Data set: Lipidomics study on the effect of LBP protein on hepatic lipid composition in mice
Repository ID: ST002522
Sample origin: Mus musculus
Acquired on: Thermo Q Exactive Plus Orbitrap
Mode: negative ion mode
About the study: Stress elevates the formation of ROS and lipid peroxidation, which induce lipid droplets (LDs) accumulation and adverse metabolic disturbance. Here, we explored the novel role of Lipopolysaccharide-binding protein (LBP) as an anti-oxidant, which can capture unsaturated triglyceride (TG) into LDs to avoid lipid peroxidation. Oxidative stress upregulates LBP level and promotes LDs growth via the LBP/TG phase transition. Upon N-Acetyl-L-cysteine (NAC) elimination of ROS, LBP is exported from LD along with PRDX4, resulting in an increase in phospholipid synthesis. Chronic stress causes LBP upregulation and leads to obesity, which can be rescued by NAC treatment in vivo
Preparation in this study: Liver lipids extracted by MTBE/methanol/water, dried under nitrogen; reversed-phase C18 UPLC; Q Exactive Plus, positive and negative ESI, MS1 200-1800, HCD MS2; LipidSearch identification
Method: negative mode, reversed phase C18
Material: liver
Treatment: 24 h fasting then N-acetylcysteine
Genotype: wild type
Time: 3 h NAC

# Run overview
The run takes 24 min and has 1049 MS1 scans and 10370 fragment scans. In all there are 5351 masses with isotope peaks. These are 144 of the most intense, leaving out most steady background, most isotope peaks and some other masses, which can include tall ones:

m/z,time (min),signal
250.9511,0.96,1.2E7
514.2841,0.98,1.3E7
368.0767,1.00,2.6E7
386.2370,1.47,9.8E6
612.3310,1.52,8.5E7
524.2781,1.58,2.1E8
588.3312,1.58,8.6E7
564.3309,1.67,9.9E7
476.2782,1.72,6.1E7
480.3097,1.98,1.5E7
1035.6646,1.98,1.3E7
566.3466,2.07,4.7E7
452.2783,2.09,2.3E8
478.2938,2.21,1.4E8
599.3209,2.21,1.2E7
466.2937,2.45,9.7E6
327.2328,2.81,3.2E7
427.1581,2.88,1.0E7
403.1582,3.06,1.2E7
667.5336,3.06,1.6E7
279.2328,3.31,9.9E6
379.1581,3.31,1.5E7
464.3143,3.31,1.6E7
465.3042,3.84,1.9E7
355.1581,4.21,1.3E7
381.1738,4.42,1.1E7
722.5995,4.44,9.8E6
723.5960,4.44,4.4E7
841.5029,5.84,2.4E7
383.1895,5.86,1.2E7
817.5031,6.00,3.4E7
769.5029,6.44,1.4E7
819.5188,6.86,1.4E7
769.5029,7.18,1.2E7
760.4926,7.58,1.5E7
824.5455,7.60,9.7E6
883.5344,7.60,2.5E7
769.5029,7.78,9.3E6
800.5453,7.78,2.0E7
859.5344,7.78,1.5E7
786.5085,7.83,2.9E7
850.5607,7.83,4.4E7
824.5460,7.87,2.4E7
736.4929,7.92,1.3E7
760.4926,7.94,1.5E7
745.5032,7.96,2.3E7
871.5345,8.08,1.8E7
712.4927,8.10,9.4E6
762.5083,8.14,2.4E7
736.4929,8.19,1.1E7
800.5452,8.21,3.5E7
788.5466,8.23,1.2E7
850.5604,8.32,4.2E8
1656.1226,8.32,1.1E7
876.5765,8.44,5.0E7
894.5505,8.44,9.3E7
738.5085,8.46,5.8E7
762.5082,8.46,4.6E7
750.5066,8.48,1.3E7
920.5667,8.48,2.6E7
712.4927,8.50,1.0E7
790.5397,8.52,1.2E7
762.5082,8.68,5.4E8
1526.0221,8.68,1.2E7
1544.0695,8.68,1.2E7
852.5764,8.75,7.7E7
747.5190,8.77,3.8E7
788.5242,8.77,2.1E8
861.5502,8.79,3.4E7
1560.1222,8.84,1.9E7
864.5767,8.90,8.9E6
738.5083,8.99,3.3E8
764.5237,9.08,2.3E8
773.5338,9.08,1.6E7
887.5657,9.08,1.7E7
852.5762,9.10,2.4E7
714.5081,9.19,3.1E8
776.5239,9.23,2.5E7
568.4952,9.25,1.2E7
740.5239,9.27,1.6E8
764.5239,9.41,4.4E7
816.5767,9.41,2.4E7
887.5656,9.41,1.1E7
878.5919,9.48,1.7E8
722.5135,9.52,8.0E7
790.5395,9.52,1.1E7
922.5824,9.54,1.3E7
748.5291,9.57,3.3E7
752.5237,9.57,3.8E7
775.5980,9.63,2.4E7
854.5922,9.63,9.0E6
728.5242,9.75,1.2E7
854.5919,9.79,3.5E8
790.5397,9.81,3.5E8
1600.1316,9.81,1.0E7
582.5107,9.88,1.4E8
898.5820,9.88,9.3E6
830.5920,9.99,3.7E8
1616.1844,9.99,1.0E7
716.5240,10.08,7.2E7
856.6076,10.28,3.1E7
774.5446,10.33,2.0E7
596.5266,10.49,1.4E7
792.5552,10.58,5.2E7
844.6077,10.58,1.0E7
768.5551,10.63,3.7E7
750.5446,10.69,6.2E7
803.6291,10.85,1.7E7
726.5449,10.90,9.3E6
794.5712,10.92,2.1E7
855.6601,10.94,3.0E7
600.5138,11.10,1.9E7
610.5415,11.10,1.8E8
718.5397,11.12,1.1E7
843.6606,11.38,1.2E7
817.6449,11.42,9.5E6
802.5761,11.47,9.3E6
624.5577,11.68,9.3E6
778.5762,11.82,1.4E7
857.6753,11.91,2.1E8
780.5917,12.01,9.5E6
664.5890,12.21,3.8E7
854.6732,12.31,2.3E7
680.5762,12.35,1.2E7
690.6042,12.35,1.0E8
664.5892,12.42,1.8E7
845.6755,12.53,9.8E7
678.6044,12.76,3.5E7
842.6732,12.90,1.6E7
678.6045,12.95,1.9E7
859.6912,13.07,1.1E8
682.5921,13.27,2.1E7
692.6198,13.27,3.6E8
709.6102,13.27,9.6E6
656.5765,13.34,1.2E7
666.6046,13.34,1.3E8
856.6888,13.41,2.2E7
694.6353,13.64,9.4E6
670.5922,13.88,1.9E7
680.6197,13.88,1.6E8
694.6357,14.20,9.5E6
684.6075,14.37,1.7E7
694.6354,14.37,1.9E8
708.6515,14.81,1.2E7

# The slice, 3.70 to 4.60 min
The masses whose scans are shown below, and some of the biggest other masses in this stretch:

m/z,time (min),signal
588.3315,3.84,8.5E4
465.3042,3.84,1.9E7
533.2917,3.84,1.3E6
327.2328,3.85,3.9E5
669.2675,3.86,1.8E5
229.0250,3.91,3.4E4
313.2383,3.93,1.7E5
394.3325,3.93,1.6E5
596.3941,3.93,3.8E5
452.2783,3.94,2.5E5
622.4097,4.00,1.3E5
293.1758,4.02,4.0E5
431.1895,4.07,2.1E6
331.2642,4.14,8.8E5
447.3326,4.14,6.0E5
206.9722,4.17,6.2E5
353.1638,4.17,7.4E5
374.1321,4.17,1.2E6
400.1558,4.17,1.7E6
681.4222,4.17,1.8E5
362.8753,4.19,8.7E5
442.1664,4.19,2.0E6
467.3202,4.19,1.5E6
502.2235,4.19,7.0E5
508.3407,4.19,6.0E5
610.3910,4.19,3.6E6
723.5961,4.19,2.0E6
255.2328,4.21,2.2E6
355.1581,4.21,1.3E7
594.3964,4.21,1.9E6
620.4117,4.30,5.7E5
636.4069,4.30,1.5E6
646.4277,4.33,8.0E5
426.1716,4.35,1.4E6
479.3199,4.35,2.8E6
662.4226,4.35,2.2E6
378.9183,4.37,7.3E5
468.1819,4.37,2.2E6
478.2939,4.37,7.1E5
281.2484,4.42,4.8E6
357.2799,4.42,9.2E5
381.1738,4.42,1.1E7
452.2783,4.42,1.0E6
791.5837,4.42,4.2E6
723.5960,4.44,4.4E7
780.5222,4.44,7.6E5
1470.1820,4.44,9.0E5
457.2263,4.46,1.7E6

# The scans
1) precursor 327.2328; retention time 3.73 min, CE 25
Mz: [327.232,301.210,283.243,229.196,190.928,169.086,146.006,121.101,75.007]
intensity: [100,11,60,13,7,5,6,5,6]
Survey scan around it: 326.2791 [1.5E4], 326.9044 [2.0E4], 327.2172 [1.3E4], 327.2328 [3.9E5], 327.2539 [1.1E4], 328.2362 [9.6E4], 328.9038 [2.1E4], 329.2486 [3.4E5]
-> Neutral losses: CO2 to 283.243. A weak lead: FA 22:6, C22H32O2, [M-H]-. A better scan would help confirm this. Confidence 0.53.

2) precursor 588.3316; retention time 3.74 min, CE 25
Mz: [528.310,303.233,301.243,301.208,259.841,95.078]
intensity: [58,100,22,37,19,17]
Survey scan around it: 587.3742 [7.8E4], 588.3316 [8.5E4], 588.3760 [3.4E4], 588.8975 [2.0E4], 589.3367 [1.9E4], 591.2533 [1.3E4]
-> [M+HCOO]- of LPC 20:4, C28H50NO7P (rule-based lipid annotation). The chain is known only by its carbons and double bonds.

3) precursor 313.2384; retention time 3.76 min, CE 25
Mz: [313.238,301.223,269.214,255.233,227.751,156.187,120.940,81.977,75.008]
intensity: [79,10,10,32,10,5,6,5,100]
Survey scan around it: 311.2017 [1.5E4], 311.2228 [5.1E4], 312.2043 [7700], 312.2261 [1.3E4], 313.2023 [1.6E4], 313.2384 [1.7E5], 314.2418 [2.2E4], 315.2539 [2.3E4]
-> Ion formula probably C18H33O4-.

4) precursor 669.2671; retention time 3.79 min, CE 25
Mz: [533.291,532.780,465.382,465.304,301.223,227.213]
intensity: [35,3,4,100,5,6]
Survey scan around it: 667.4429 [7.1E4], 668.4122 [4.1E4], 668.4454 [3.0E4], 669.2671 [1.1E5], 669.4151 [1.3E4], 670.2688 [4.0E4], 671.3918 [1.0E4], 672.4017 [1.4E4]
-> Formula candidates: C34H41N2O12- 0.38. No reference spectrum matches.

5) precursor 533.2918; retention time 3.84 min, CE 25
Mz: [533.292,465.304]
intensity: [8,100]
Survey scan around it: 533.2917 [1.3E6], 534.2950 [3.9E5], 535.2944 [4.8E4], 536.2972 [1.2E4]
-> Ion C28H46NaO6S-, likely [M-H+HCOONa]- of C27H46O4S; structure open. Another ion of the same compound would help confirm this. Confidence 0.85.

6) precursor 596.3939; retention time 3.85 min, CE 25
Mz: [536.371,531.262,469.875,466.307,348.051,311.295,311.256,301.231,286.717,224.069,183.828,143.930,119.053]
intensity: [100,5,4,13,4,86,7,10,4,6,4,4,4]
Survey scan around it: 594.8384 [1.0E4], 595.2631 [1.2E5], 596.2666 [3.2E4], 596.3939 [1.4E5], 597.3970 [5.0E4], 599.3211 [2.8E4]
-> [M+HCOO]- of LPC 20:0, C28H58NO7P (rule-based lipid annotation). Branching and the place of the chain on the backbone are not determined.

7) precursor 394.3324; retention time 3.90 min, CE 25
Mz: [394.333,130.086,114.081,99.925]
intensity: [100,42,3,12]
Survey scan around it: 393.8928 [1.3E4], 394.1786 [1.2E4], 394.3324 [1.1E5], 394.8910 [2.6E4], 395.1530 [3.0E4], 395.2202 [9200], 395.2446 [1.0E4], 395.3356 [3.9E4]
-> A weak lead: FA 18:1 amide of leucine, C24H45NO3, [M-H]-. Confidence 0.53.

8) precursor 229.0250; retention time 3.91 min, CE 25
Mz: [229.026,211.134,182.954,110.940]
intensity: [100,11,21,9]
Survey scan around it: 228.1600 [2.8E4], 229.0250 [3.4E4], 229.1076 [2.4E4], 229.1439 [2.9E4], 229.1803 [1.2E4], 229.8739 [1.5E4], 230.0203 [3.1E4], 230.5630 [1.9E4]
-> Reads as inorganic or metal-containing ion. A better scan would help confirm this. Confidence 0.78. The spectrum may be mixed.

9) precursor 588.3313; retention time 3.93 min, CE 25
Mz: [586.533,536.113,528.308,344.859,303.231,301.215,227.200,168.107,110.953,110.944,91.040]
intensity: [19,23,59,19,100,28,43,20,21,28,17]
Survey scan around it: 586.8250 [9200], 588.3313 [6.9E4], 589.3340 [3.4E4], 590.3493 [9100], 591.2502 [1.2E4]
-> LPC 20:4, C28H50NO7P, [M+HCOO]-; lysophosphatidylcholine by its class-specific fragments.

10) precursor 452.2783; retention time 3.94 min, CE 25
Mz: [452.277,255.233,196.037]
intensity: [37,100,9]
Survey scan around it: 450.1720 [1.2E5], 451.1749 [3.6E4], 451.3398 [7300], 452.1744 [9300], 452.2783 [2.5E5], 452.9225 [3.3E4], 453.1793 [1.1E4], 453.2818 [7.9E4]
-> LPE 16:0, C21H44NO7P, [M-H]-; lysophosphatidylethanolamine by its class-specific fragments.

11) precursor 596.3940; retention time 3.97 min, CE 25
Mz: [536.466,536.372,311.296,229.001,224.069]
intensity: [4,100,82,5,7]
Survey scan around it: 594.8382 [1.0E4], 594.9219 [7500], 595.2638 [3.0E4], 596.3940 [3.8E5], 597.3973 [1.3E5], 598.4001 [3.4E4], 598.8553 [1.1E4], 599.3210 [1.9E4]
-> LPC 20:0, C28H58NO7P, [M+HCOO]-; lysophosphatidylcholine by its class-specific fragments.

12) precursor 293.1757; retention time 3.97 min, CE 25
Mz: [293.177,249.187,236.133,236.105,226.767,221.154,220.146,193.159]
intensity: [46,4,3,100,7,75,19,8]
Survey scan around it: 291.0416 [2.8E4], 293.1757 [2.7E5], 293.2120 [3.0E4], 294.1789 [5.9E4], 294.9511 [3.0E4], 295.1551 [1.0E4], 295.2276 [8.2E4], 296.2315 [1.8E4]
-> Ion C17H25O4-, likely [M-H]- of C17H26O4; structure open. Confidence 0.97.
Possible structures for C17H26O4 [M-H]- (probability): CC(C)(C)C1=CC(O)(CCC(=O)O)C=C(C(C)(C)C)C1=O (0.36) | CCOC(=O)C1=CC(O)(C(C)(C)C)C(=O)C(C(C)(C)C)=C1 (0.04) | (3,5-ditert-butyl-4-hydroxyphenyl) 3-hydroxypropanoate, CC(C)(C)c1cc(OC(=O)CCO)cc(C(C)(C)C)c1O (0.04) | other (0.56)

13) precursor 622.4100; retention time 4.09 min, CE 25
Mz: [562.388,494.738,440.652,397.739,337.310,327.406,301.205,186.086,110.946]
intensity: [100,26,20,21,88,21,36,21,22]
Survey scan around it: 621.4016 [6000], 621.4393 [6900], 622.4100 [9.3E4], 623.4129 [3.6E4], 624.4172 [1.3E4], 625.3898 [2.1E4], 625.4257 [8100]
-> lysophosphatidylcholine; LPC 22:1; C30H60NO7P; [M+HCOO]-. Double-bond position and branching are not determined.

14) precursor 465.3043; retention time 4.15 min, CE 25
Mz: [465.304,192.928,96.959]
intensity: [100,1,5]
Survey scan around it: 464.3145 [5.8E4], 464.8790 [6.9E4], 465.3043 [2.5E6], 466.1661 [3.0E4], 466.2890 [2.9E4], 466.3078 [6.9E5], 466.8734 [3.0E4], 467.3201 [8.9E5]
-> This mass peaks at the same time as that of scan 5, and the two masses fit one molecule, C27H46O4S, as [M-H+HCOONa]- there and [M-H]- here. So this ion is probably C27H45O4S-.

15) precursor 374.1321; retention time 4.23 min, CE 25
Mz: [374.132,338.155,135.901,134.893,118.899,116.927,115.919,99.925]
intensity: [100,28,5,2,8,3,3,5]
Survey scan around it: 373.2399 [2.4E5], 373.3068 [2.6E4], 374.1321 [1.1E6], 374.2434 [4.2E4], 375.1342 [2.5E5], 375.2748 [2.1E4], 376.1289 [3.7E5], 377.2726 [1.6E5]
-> Neutral losses: HCl to 338.155. Formula candidates: C24H21ClNO- 0.10. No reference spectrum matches.

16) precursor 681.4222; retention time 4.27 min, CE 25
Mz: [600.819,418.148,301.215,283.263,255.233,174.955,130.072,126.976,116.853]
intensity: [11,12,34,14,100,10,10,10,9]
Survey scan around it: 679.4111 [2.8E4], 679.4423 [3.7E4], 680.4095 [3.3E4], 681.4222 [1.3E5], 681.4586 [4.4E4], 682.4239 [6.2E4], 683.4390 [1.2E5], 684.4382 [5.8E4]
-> Ion formula probably C37H61O11-. Confidence 0.60.

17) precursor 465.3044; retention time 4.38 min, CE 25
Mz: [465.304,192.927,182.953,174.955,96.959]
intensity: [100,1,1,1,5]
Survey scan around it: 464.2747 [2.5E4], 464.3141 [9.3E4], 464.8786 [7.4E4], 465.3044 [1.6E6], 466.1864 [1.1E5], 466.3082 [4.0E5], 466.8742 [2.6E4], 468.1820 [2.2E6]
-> This mass peaks at the same time as that of scan 5, and the two masses fit one molecule, C27H46O4S, as [M-H+HCOONa]- there and [M-H]- here. [M-H]- of C27H46O4S; a weak lead is cholesterol sulfate, CC(C)CCCC(C)C1CCC2C3CC=C4CC(OS(=O)(=O)O)CCC4(C)C3CCC12C or something close to it. Confidence 0.52.
Possible structures for C27H46O4S [M-H]- (probability): cholesterol sulfate, CC(C)CCCC(C)C1CCC2C3CC=C4CC(OS(=O)(=O)O)CCC4(C)C3CCC12C (0.34) | CC(C)CCCC(C)C1CCC2C3CC=C4C(OS(=O)(=O)O)CCCC4(C)C3CCC12C (0.13) | CC(CCC(C)(C)C)C1CCC2C3CC=C4CC(OS(=O)(=O)O)CCC4(C)C3CCC12C (0.09) | CC(C)CCCC(C)C1CC2C3CC=C4CC(OS(=O)(=O)O)CCC4(C)C3CCC2(C)C1 (0.05) | CC(C)CCCC(C)C1CCC2C3CC=C4CCCC(OS(=O)(=O)O)C4(C)C3CCC12C (0.04) | other (0.35)

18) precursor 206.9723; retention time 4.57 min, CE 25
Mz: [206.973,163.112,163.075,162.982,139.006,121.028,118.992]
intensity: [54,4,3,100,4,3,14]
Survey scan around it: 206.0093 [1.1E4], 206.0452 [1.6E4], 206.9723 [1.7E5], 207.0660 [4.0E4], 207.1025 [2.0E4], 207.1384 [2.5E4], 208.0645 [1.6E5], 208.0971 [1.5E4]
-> Reads as inorganic or metal-containing ion. A better scan would help confirm this. Confidence 0.78.

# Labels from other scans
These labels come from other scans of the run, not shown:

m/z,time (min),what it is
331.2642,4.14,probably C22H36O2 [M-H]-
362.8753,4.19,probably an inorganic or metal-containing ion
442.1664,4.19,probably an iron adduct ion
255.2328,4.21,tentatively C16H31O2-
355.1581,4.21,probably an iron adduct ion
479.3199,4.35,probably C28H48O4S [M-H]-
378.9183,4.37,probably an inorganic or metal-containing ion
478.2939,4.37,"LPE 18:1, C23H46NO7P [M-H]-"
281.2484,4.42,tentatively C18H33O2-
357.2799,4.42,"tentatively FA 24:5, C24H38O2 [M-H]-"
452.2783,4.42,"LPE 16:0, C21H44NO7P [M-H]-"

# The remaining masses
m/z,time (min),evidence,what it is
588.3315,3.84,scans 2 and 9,"LPC 20:4, C28H50NO7P [M+HCOO]-"
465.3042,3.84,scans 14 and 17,"tentatively cholesterol sulfate or an isomer, C27H46O4S [M-H]-"
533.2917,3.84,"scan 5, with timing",probably [M-H+HCOONa]- of the molecule that gives 465.3042 (tentatively cholesterol sulfate or an isomer)
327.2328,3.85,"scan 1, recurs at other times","tentatively FA 22:6, C22H32O2 [M-H]- (perhaps background, or a peak's tail)"
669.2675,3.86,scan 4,unlabelled
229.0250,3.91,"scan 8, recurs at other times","probably an inorganic or metal-containing ion (perhaps background, or a peak's tail)"
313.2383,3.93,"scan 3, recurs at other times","tentatively C18H33O4- (perhaps background, or a peak's tail)"
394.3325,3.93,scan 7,"tentatively FA 18:1 amide of leucine, C24H45NO3 [M-H]-"
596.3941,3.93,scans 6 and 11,"LPC 20:0, C28H58NO7P [M+HCOO]-"
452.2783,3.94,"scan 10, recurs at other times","LPE 16:0, C21H44NO7P [M-H]- (perhaps background, or a peak's tail)"
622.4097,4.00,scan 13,"LPC 22:1, C30H60NO7P [M+HCOO]-"
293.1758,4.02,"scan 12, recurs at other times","probably C17H26O4 [M-H]- (perhaps background, or a peak's tail)"
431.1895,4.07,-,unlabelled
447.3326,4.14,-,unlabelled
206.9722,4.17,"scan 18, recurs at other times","probably an inorganic or metal-containing ion (perhaps background, or a peak's tail)"
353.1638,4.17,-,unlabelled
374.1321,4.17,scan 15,unlabelled
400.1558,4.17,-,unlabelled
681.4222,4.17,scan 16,tentatively C37H61O11-
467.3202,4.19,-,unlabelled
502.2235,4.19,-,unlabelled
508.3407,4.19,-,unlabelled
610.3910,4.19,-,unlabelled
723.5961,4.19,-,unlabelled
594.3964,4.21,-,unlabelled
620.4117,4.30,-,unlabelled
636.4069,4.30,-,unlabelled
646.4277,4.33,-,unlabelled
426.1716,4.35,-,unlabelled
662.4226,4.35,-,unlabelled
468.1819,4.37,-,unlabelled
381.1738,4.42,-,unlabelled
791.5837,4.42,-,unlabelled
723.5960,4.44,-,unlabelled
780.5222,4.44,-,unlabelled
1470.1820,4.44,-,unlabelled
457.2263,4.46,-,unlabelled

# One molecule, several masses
- At 3.84 min, 2 masses probably come from one molecule, tentatively cholesterol sulfate or an isomer (C27H46O4S): 465.3042 [M-H]- and 533.2917 [M-H+HCOONa]-.